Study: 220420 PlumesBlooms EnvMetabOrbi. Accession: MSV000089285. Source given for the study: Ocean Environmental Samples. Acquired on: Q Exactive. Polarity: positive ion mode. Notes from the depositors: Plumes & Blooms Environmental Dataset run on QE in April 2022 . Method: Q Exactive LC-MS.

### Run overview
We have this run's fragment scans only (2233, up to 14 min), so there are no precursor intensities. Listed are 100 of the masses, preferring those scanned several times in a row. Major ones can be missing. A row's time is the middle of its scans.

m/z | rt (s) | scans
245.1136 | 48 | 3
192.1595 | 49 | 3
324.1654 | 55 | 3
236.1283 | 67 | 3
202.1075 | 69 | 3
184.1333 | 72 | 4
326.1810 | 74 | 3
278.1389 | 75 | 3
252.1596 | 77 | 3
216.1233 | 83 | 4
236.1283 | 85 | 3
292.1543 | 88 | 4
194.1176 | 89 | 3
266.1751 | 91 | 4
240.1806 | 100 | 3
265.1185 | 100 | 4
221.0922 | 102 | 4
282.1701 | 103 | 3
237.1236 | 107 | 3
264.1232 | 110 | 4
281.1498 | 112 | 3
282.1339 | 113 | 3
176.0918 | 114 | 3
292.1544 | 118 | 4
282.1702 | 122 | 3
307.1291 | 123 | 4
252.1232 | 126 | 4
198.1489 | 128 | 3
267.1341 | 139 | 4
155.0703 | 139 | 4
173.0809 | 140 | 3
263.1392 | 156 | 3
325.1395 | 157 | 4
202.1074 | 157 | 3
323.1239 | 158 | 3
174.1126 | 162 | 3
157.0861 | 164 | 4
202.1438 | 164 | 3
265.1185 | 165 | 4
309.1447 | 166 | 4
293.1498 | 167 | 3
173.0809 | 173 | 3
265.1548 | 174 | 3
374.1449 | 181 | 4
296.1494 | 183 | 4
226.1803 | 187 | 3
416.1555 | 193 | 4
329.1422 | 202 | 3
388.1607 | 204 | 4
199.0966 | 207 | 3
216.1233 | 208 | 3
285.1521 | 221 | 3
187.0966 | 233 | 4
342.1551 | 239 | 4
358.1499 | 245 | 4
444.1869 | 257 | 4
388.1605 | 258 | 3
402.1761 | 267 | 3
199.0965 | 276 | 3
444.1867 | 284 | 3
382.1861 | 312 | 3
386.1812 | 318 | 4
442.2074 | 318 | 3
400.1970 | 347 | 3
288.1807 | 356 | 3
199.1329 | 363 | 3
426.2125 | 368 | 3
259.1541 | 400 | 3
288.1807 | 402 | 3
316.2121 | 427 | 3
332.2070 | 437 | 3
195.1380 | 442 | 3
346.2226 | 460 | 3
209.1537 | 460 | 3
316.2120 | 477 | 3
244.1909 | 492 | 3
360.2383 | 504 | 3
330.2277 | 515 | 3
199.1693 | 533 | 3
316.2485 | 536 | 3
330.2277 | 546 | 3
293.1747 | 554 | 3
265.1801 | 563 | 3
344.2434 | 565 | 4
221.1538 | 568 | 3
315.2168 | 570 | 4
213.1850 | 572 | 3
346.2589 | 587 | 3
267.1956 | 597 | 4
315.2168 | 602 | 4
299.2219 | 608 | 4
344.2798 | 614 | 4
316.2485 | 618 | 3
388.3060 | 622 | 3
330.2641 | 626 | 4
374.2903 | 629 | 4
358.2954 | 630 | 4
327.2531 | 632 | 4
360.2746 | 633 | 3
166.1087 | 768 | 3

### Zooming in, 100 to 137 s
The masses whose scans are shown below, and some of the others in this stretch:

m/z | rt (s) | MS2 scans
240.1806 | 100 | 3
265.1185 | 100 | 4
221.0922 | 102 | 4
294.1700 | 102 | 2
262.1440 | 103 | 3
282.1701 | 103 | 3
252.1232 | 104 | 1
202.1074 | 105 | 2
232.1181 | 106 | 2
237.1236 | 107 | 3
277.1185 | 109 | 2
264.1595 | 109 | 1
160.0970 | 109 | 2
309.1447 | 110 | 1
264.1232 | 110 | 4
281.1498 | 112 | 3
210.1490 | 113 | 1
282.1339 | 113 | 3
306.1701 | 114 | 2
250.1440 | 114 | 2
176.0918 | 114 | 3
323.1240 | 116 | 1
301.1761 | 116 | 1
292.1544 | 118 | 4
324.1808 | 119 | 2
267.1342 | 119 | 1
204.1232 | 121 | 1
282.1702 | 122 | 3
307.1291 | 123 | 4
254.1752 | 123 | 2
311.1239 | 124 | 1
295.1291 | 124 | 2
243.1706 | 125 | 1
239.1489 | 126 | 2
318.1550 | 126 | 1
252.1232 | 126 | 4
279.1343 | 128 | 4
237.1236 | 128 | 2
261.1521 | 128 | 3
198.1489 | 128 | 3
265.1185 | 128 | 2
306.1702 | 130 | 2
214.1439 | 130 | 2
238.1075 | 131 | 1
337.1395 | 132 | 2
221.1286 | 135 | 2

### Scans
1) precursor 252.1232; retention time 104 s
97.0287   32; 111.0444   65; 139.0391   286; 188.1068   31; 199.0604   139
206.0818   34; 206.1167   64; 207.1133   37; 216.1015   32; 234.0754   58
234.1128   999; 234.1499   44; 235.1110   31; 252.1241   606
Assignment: Likely formula C13H17NO4 ([M+H]+, ion C13H18NO4+). (p = 0.86).
Peak formulas, by exact mass:
252.1241 = precursor
234.1128 = C13H16NO3+ (loss of H2O)
139.0391 = C7H7O3+ (loss of C6H11NO)
111.0444 = C6H7O2+ (loss of C7H11NO2)

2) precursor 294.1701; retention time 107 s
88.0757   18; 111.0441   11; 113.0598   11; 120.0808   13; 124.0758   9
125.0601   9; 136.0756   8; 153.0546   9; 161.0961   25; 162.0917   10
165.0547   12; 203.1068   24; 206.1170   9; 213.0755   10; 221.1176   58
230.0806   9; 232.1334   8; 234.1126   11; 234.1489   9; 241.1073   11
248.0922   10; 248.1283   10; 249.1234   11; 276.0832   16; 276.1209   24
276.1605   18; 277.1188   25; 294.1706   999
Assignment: The ion is C16H24NO4+. (p = 0.93).
Peak formulas, by exact mass:
294.1706 = precursor
276.1605 = C16H22NO3+ (loss of H2O)
248.1283 = C14H18NO3+ (loss of C2H6O)
234.1489 = C14H20NO2+ (loss of C2H4O2)
234.1126 = C13H16NO3+ (loss of C3H8O)
232.1334 = C14H18NO2+ (loss of C2H6O2)
221.1176 = C13H17O3+ (loss of C3H7NO)
206.1170 = C12H16NO2+ (loss of C4H8O2)
203.1068 = C13H15O2+ (loss of C3H9NO2)
165.0547 = C9H9O3+ (loss of C7H15NO)
162.0917 = C10H12NO+ (loss of C6H12O3)
161.0961 = C11H13O+ (loss of C5H11NO3)
153.0546 = C8H9O3+ (loss of C8H15NO)
136.0756 = C8H10NO+ (loss of C8H14O3)
125.0601 = C7H9O2+ (loss of C9H15NO2)
124.0758 = C7H10NO+ (loss of C9H14O3)
120.0808 = C8H10N+ (loss of C8H14O4)
113.0598 = C6H9O2+ (loss of C10H15NO2)
111.0441 = C6H7O2+ (loss of C10H17NO2)
88.0757 = C4H10NO+

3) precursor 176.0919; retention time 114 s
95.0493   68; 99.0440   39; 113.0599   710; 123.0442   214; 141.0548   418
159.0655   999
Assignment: Likely formula C7H10O4 ([M+NH4]+, ion C7H14NO4+). (p = 0.92).
Peak formulas, by exact mass:
159.0655 = C7H11O4+ (loss of NH3)
141.0548 = C7H9O3+ (loss of H2O + NH3)
123.0442 = C7H7O2+ (loss of 2 H2O + NH3)
113.0599 = C6H9O2+ (loss of CH5NO2)
95.0493 = C6H7O+

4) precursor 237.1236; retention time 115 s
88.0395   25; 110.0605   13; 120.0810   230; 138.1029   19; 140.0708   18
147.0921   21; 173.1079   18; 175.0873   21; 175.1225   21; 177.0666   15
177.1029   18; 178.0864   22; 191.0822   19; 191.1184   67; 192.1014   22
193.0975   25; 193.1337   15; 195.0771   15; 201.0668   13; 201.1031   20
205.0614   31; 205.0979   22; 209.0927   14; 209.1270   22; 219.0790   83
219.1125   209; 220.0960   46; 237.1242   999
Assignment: The ion is C12H17N2O3+. (p = 0.99).
Peak formulas, by exact mass:
237.1242 = precursor
219.1125 = C12H15N2O2+ (loss of H2O)
209.0927 = C10H13N2O3+ (loss of C2H4)
205.0979 = C11H13N2O2+ (loss of CH4O)
201.1031 = C12H13N2O+ (loss of 2 H2O)
195.0771 = C9H11N2O3+ (loss of C3H6)
193.1337 = C11H17N2O+ (loss of CO2)
193.0975 = C10H13N2O2+ (loss of C2H4O)
192.1014 = C11H14NO2+ (loss of CH3NO)
191.1184 = C11H15N2O+ (loss of CH2O2)
191.0822 = C10H11N2O2+ (loss of C2H6O)
178.0864 = C10H12NO2+ (loss of C2H5NO)
177.1029 = C10H13N2O+ (loss of C2H4O2)
177.0666 = C9H9N2O2+ (loss of C3H8O)
175.1225 = C11H15N2+ (loss of CH2O3)
175.0873 = C10H11N2O+ (loss of C2H6O2)
173.1079 = C11H13N2+ (loss of CH2O2 + H2O)
147.0921 = C9H11N2+ (loss of C3H6O3)
140.0708 = C7H10NO2+ (loss of C5H7NO)
120.0810 = C8H10N+ (loss of C4H7NO3)
110.0605 = C6H8NO+ (loss of C6H9NO2)
88.0395 = C3H6NO2+ (loss of C9H11NO)

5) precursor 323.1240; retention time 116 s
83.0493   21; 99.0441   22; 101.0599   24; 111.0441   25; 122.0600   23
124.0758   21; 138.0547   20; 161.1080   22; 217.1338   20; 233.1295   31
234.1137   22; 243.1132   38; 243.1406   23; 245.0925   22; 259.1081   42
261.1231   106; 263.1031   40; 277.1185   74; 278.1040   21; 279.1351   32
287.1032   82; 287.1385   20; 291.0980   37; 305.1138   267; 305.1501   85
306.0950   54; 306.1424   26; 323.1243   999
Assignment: The ion is C15H19N2O6+. (p = 0.99).
Peak formulas, by exact mass:
323.1243 = precursor
305.1138 = C15H17N2O5+ (loss of H2O)
291.0980 = C14H15N2O5+ (loss of CH4O)
287.1032 = C15H15N2O4+ (loss of 2 H2O)
279.1351 = C14H19N2O4+ (loss of CO2)
277.1185 = C14H17N2O4+ (loss of CH2O2)
263.1031 = C13H15N2O4+ (loss of C2H4O2)
261.1231 = C14H17N2O3+ (loss of CH2O3)
259.1081 = C14H15N2O3+ (loss of CH2O2 + H2O)
245.0925 = C13H13N2O3+ (loss of C2H6O3)
243.1132 = C14H15N2O2+ (loss of CH4O4)
233.1295 = C13H17N2O2+ (loss of C2H2O4)
217.1338 = C13H17N2O+ (loss of C2H2O5)
161.1080 = C10H13N2+ (loss of C5H6O6)
138.0547 = C7H8NO2+ (loss of C8H11NO4)
124.0758 = C7H10NO+ (loss of C8H9NO5)
122.0600 = C7H8NO+
111.0441 = C6H7O2+
101.0599 = C5H9O2+
99.0441 = C5H7O2+
83.0493 = C5H7O+

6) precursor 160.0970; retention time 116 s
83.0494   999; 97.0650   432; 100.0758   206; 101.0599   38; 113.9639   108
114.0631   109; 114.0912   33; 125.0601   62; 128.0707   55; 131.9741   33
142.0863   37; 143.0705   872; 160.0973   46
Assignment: Level 3: related to the [M+H]+ ion of 3-Amino-2,2-dimethylpropanoic acid, CC(C)(CN)C(=O)O, with +C2H2O (+42.0106 Da). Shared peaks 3, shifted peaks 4. So [M+H]+ of C7H13NO3. The scaffold is a hypothesis.
Peak formulas, by exact mass:
160.0973 = precursor
143.0705 = C7H11O3+ (loss of NH3)
142.0863 = C7H12NO2+ (loss of H2O)
125.0601 = C7H9O2+ (loss of H2O + NH3)
114.0912 = C6H12NO+ (loss of CH2O2)
101.0599 = C5H9O2+ (loss of C2H5NO)
100.0758 = C5H10NO+ (loss of C2H4O2)
97.0650 = C6H9O+ (loss of CH5NO2)
83.0494 = C5H7O+ (loss of C2H7NO2)

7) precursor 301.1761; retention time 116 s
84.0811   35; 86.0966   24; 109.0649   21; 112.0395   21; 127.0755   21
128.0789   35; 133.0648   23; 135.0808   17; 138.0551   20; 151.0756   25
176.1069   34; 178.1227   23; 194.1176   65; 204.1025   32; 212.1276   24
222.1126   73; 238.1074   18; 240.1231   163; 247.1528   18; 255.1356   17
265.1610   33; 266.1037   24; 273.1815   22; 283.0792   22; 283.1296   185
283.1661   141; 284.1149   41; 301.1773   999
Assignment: Ion formula probably C14H25N2O5+. The call may need more than this one scan. (p = 0.68).
Peak formulas, by exact mass:
301.1773 = precursor
283.1661 = C14H23N2O4+ (loss of H2O)
273.1815 = C13H25N2O4+ (loss of CO)
240.1231 = C12H18NO4+ (loss of C2H7NO)
238.1074 = C12H16NO4+
222.1126 = C12H16NO3+
212.1276 = C11H18NO3+ (loss of C3H7NO2)
204.1025 = C12H14NO2+
194.1176 = C11H16NO2+ (loss of C3H9NO3)
178.1227 = C11H16NO+ (loss of C3H9NO4)
176.1069 = C11H14NO+
151.0756 = C9H11O2+ (loss of C5H14N2O3)
138.0551 = C7H8NO2+ (loss of C7H17NO3)
135.0808 = C9H11O+ (loss of C5H14N2O4)
133.0648 = C9H9O+
127.0755 = C7H11O2+ (loss of C7H14N2O3)
112.0395 = C5H6NO2+ (loss of C9H19NO3)
109.0649 = C7H9O+ (loss of C7H16N2O4)
86.0966 = C5H12N+
84.0811 = C5H10N+

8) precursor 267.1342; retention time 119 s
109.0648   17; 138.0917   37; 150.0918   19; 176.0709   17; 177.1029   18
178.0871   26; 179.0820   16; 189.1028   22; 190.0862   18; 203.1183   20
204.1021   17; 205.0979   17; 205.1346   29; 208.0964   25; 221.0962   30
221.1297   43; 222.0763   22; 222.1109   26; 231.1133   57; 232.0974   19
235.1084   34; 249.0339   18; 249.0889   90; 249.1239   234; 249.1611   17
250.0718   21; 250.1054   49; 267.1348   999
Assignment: The ion is C13H19N2O4+. (p = 0.95).
Peak formulas, by exact mass:
267.1348 = precursor
249.1239 = C13H17N2O3+ (loss of H2O)
235.1084 = C12H15N2O3+ (loss of CH4O)
232.0974 = C13H14NO3+ (loss of H2O + NH3)
231.1133 = C13H15N2O2+ (loss of 2 H2O)
222.0763 = C11H12NO4+ (loss of C2H7N)
221.1297 = C12H17N2O2+ (loss of CH2O2)
208.0964 = C11H14NO3+ (loss of C2H5NO)
205.1346 = C12H17N2O+ (loss of CH2O3)
205.0979 = C11H13N2O2+ (loss of C2H6O2)
204.1021 = C12H14NO2+ (loss of CH5NO2)
203.1183 = C12H15N2O+ (loss of CH2O2 + H2O)
190.0862 = C11H12NO2+ (loss of C2H7NO2)
189.1028 = C11H13N2O+ (loss of C2H6O3)
179.0820 = C9H11N2O2+ (loss of C4H8O2)
178.0871 = C10H12NO2+ (loss of C3H7NO2)
177.1029 = C10H13N2O+ (loss of C3H6O3)
176.0709 = C10H10NO2+ (loss of C3H9NO2)
150.0918 = C9H12NO+ (loss of C4H7NO3)
138.0917 = C8H12NO+ (loss of C5H7NO3)
109.0648 = C7H9O+ (loss of C6H10N2O3)

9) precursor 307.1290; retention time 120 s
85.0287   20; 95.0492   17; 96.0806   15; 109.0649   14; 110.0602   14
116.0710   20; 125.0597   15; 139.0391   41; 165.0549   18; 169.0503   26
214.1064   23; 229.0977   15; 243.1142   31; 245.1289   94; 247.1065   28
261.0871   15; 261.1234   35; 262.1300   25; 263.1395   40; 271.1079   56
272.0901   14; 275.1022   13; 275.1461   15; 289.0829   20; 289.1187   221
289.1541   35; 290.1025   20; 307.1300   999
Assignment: The ion is C15H19N2O5+. (p = 1.00).
Peak formulas, by exact mass:
307.1300 = precursor
290.1025 = C15H16NO5+ (loss of NH3)
289.1187 = C15H17N2O4+ (loss of H2O)
275.1022 = C14H15N2O4+ (loss of CH4O)
271.1079 = C15H15N2O3+ (loss of 2 H2O)
263.1395 = C14H19N2O3+ (loss of CO2)
261.1234 = C14H17N2O3+ (loss of CH2O2)
261.0871 = C13H13N2O4+ (loss of C2H6O)
245.1289 = C14H17N2O2+ (loss of CH2O3)
229.0977 = C13H13N2O2+ (loss of C2H6O3)
169.0503 = C8H9O4+ (loss of C7H10N2O)
165.0549 = C9H9O3+ (loss of C6H10N2O2)
139.0391 = C7H7O3+ (loss of C8H12N2O2)
125.0597 = C7H9O2+ (loss of C8H10N2O3)
116.0710 = C5H10NO2+ (loss of C10H9NO3)
110.0602 = C6H8NO+ (loss of C9H11NO4)
109.0649 = C7H9O+ (loss of C8H10N2O4)
96.0806 = C6H10N+
95.0492 = C6H7O+
85.0287 = C4H5O2+

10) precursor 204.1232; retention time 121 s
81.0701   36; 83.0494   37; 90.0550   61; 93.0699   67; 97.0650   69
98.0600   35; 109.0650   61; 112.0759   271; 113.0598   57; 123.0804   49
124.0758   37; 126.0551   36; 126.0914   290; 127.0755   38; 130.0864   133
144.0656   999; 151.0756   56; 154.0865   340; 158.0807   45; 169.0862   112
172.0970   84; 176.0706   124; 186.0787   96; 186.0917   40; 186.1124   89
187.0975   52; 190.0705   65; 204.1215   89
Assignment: The ion is C9H18NO4+. (p = 1.00).
Peak formulas, by exact mass:
204.1215 = precursor
187.0975 = C9H15O4+ (loss of NH3)
186.1124 = C9H16NO3+ (loss of H2O)
172.0970 = C8H14NO3+ (loss of CH4O)
169.0862 = C9H13O3+ (loss of H2O + NH3)
158.0807 = C7H12NO3+ (loss of C2H6O)
154.0865 = C8H12NO2+
151.0756 = C9H11O2+ (loss of 2 H2O + NH3)
144.0656 = C6H10NO3+ (loss of C3H8O)
130.0864 = C6H12NO2+ (loss of C3H6O2)
126.0914 = C7H12NO+ (loss of C2H6O3)
123.0804 = C8H11O+
113.0598 = C6H9O2+ (loss of C3H9NO2)
112.0759 = C6H10NO+ (loss of C3H8O3)
109.0650 = C7H9O+
97.0650 = C6H9O+ (loss of C3H9NO3)
93.0699 = C7H9+
90.0550 = C3H8NO2+ (loss of C6H10O2)

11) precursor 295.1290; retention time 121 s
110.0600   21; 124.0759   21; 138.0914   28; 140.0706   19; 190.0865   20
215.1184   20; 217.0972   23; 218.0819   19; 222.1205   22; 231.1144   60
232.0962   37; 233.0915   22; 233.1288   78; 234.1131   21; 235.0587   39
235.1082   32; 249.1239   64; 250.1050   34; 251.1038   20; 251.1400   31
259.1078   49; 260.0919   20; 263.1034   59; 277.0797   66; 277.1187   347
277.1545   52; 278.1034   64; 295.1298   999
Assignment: The ion is C14H19N2O5+. (p = 1.00).
Peak formulas, by exact mass:
295.1298 = precursor
278.1034 = C14H16NO5+ (loss of NH3)
277.1187 = C14H17N2O4+ (loss of H2O)
263.1034 = C13H15N2O4+ (loss of CH4O)
260.0919 = C14H14NO4+ (loss of H2O + NH3)
259.1078 = C14H15N2O3+ (loss of 2 H2O)
251.1400 = C13H19N2O3+ (loss of CO2)
251.1038 = C12H15N2O4+ (loss of C2H4O)
249.1239 = C13H17N2O3+ (loss of CH2O2)
235.1082 = C12H15N2O3+ (loss of C2H4O2)
234.1131 = C13H16NO3+ (loss of CH3NO2)
233.1288 = C13H17N2O2+ (loss of CH2O3)
233.0915 = C12H13N2O3+ (loss of C2H6O2)
232.0962 = C13H14NO3+ (loss of CH5NO2)
218.0819 = C12H12NO3+ (loss of C2H7NO2)
217.0972 = C12H13N2O2+ (loss of C2H6O3)
215.1184 = C13H15N2O+ (loss of CH4O4)
190.0865 = C11H12NO2+ (loss of C3H7NO3)
140.0706 = C7H10NO2+ (loss of C7H9NO3)
138.0914 = C8H12NO+ (loss of C6H7NO4)
124.0759 = C7H10NO+ (loss of C7H9NO4)
110.0600 = C6H8NO+ (loss of C8H11NO4)

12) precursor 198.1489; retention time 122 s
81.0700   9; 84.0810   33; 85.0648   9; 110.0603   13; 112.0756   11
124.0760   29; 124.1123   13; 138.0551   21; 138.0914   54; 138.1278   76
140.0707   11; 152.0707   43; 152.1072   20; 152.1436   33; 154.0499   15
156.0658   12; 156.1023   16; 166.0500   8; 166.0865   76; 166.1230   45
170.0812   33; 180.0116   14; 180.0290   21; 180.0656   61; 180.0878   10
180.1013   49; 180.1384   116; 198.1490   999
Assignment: The ion is C11H20NO2+. (p = 0.97).
Peak formulas, by exact mass:
198.1490 = precursor
180.1384 = C11H18NO+ (loss of H2O)
166.1230 = C10H16NO+ (loss of CH4O)
156.1023 = C8H14NO2+ (loss of C3H6)
152.1436 = C10H18N+ (loss of CH2O2)
152.1072 = C9H14NO+ (loss of C2H6O)
140.0707 = C7H10NO2+ (loss of C4H10)
138.1278 = C9H16N+ (loss of C2H4O2)
138.0914 = C8H12NO+ (loss of C3H8O)
124.1123 = C8H14N+ (loss of C3H6O2)
124.0760 = C7H10NO+ (loss of C4H10O)
112.0756 = C6H10NO+ (loss of C5H10O)
110.0603 = C6H8NO+ (loss of C5H12O)
85.0648 = C5H9O+ (loss of C6H11NO)
84.0810 = C5H10N+ (loss of C6H10O2)
81.0700 = C6H9+ (loss of C5H11NO2)

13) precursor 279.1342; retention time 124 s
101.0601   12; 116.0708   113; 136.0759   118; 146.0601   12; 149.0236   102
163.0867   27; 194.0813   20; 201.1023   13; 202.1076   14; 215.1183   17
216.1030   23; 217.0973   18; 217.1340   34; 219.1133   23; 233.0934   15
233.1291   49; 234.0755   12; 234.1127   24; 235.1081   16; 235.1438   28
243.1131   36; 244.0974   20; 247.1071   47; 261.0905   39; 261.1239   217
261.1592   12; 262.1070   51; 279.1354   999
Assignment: The ion is C14H19N2O4+. (p = 0.99).
Peak formulas, by exact mass:
279.1354 = precursor
262.1070 = C14H16NO4+ (loss of NH3)
261.1239 = C14H17N2O3+ (loss of H2O)
247.1071 = C13H15N2O3+ (loss of CH4O)
244.0974 = C14H14NO3+ (loss of H2O + NH3)
243.1131 = C14H15N2O2+ (loss of 2 H2O)
235.1438 = C13H19N2O2+ (loss of CO2)
235.1081 = C12H15N2O3+ (loss of C2H4O)
234.1127 = C13H16NO3+ (loss of CH3NO)
234.0755 = C12H12NO4+ (loss of C2H7N)
233.1291 = C13H17N2O2+ (loss of CH2O2)
219.1133 = C12H15N2O2+ (loss of C2H4O2)
217.1340 = C13H17N2O+ (loss of CH2O3)
217.0973 = C12H13N2O2+ (loss of C2H6O2)
216.1030 = C13H14NO2+ (loss of CH5NO2)
215.1183 = C13H15N2O+ (loss of CH2O2 + H2O)
202.1076 = C9H16NO4+ (loss of C5H3N)
201.1023 = C12H13N2O+ (loss of C2H6O3)
194.0813 = C10H12NO3+ (loss of C4H7NO)
163.0867 = C9H11N2O+ (loss of C5H8O3)
149.0236 = C8H5O3+ (loss of C6H14N2O)
146.0601 = C9H8NO+ (loss of C5H11NO3)
136.0759 = C8H10NO+ (loss of C6H9NO3)
116.0708 = C5H10NO2+ (loss of C9H9NO2)
101.0601 = C5H9O2+ (loss of C9H10N2O2)

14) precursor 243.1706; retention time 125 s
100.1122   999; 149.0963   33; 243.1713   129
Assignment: Likely formula C12H22N2O3 ([M+H]+, ion C12H23N2O3+). (p = 0.96).
Peak formulas, by exact mass:
243.1713 = precursor
100.1122 = C6H14N+ (loss of C6H9NO3)

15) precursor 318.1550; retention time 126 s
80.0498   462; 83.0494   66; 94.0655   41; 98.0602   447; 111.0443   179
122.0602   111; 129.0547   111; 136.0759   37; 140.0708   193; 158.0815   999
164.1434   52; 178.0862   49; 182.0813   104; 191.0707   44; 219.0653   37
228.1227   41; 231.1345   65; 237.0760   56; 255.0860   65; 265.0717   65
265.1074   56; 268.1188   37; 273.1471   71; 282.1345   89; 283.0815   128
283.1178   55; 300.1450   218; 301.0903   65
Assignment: The ion is C14H24NO7+. (p = 0.98).
Peak formulas, by exact mass:
300.1450 = C14H22NO6+ (loss of H2O)
283.1178 = C14H19O6+ (loss of H2O + NH3)
282.1345 = C14H20NO5+ (loss of 2 H2O)
265.1074 = C14H17O5+ (loss of 2 H2O + NH3)
255.0860 = C12H15O6+
237.0760 = C12H13O5+
228.1227 = C11H18NO4+ (loss of C3H6O3)
191.0707 = C11H11O3+
182.0813 = C9H12NO3+ (loss of C5H12O4)
164.1434 = C11H18N+ (loss of C3H6O7)
158.0815 = C7H12NO3+ (loss of C7H12O4)
140.0708 = C7H10NO2+ (loss of C7H14O5)
129.0547 = C6H9O3+ (loss of C8H15NO4)
122.0602 = C7H8NO+ (loss of C7H16O6)
111.0443 = C6H7O2+
98.0602 = C5H8NO+
94.0655 = C6H8N+
83.0494 = C5H7O+
80.0498 = C5H6N+

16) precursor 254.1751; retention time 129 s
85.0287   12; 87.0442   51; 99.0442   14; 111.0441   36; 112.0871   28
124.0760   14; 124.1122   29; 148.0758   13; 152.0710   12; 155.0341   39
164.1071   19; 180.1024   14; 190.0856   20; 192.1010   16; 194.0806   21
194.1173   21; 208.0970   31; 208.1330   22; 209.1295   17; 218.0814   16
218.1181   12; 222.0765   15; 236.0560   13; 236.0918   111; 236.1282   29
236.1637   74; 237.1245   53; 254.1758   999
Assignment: Ion formula probably C14H24NO3+.

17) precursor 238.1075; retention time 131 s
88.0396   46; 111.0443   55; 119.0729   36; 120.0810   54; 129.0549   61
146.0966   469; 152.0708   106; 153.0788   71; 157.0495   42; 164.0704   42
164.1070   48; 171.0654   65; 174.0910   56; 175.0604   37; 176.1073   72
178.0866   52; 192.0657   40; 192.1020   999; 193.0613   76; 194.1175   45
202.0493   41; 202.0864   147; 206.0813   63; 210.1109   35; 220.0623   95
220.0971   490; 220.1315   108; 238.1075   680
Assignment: Likely formula C12H15NO4 ([M+H]+, ion C12H16NO4+). (p = 0.96). Likely class: Carboxylic acids and derivatives.
Peak formulas, by exact mass:
238.1075 = precursor
220.0971 = C12H14NO3+ (loss of H2O)
206.0813 = C11H12NO3+ (loss of CH4O)
202.0864 = C12H12NO2+ (loss of 2 H2O)
194.1175 = C11H16NO2+ (loss of CO2)
192.1020 = C11H14NO2+ (loss of CH2O2)
192.0657 = C10H10NO3+ (loss of C2H6O)
178.0866 = C10H12NO2+ (loss of C2H4O2)
176.1073 = C11H14NO+ (loss of CH2O3)
174.0910 = C11H12NO+ (loss of CH2O2 + H2O)
171.0654 = C8H11O4+ (loss of C4H5N)
164.1070 = C10H14NO+ (loss of C2H2O3)
164.0704 = C9H10NO2+ (loss of C3H6O2)
157.0495 = C7H9O4+ (loss of C5H7N)
152.0708 = C8H10NO2+ (loss of C4H6O2)
146.0966 = C10H12N+ (loss of C2H4O4)
129.0549 = C6H9O3+ (loss of C6H7NO)
120.0810 = C8H10N+ (loss of C4H6O4)
111.0443 = C6H7O2+ (loss of C6H9NO2)
88.0396 = C3H6NO2+ (loss of C9H10O2)

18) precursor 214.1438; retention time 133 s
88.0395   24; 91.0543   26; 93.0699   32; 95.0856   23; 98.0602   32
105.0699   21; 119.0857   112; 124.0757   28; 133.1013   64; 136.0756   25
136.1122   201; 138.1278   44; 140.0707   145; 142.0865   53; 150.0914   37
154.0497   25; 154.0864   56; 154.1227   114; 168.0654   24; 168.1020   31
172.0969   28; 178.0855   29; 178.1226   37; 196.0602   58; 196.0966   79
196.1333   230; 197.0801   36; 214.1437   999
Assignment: The ion is C11H20NO3+. (p = 1.00).
Peak formulas, by exact mass:
214.1437 = precursor
196.1333 = C11H18NO2+ (loss of H2O)
178.1226 = C11H16NO+ (loss of 2 H2O)
172.0969 = C8H14NO3+ (loss of C3H6)
168.1020 = C9H14NO2+ (loss of C2H6O)
154.1227 = C9H16NO+ (loss of C2H4O2)
154.0864 = C8H12NO2+ (loss of C3H8O)
150.0914 = C9H12NO+
142.0865 = C7H12NO2+ (loss of C4H8O)
140.0707 = C7H10NO2+ (loss of C4H10O)
138.1278 = C9H16N+ (loss of C2H4O3)
136.1122 = C9H14N+ (loss of C2H6O3)
136.0756 = C8H10NO+
133.1013 = C10H13+
124.0757 = C7H10NO+ (loss of C4H10O2)
119.0857 = C9H11+
105.0699 = C8H9+
98.0602 = C5H8NO+ (loss of C6H12O2)
95.0856 = C7H11+ (loss of C4H9NO3)
93.0699 = C7H9+ (loss of C4H11NO3)
91.0543 = C7H7+
88.0395 = C3H6NO2+ (loss of C8H14O)

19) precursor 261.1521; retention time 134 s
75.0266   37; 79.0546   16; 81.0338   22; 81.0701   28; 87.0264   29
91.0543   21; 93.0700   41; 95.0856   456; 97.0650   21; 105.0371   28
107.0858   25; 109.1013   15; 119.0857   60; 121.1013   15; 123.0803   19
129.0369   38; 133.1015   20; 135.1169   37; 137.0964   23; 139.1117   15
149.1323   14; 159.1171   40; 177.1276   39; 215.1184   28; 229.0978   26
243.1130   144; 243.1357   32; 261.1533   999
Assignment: Low-mass fragments fit 95.0856 C7H11+, 81.0701 C6H9+. No confident formula. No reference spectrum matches.

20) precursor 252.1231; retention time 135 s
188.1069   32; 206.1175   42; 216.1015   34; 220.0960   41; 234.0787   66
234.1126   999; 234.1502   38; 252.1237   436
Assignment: Likely formula C13H17NO4 ([M+H]+, ion C13H18NO4+). (p = 0.89).
Peak formulas, by exact mass:
252.1237 = precursor
234.1126 = C13H16NO3+ (loss of H2O)
206.1175 = C12H16NO2+ (loss of CH2O2)

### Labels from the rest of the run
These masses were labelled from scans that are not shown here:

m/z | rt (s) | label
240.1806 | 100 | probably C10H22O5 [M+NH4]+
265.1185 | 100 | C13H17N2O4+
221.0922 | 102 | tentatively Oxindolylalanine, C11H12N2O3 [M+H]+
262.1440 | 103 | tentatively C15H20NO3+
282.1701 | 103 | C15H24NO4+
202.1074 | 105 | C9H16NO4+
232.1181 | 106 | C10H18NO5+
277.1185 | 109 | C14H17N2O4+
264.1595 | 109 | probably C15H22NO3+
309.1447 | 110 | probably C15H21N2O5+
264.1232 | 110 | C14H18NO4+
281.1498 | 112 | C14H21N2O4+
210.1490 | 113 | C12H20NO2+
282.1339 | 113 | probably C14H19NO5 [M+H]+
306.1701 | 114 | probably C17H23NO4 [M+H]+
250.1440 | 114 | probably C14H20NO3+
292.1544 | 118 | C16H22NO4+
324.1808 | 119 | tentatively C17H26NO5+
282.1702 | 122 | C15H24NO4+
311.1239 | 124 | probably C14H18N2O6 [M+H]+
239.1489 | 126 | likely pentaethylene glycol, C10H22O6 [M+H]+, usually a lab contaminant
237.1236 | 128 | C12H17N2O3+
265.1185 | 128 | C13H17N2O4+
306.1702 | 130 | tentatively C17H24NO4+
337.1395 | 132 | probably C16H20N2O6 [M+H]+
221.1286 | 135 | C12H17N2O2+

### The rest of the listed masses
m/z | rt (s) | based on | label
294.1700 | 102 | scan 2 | C16H24NO4+
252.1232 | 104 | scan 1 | probably C13H17NO4 [M+H]+
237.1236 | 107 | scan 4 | C12H17N2O3+
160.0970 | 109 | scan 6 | probably C7H13NO3 [M+H]+
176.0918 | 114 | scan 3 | probably C7H10O4 [M+NH4]+
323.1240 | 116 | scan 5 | C15H19N2O6+
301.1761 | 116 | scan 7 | tentatively C14H25N2O5+
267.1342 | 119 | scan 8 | C13H19N2O4+
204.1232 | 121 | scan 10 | C9H18NO4+
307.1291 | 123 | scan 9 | C15H19N2O5+
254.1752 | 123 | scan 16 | tentatively C14H24NO3+
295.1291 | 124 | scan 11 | C14H19N2O5+
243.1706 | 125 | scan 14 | probably C12H22N2O3 [M+H]+
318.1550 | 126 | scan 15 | C14H24NO7+
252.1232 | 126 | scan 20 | probably C13H17NO4 [M+H]+
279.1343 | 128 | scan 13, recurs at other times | C14H19N2O4+ (perhaps background, or a peak's tail)
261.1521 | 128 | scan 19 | no label
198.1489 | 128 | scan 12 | C11H20NO2+
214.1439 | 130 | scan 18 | C11H20NO3+
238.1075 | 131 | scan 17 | probably C12H15NO4 [M+H]+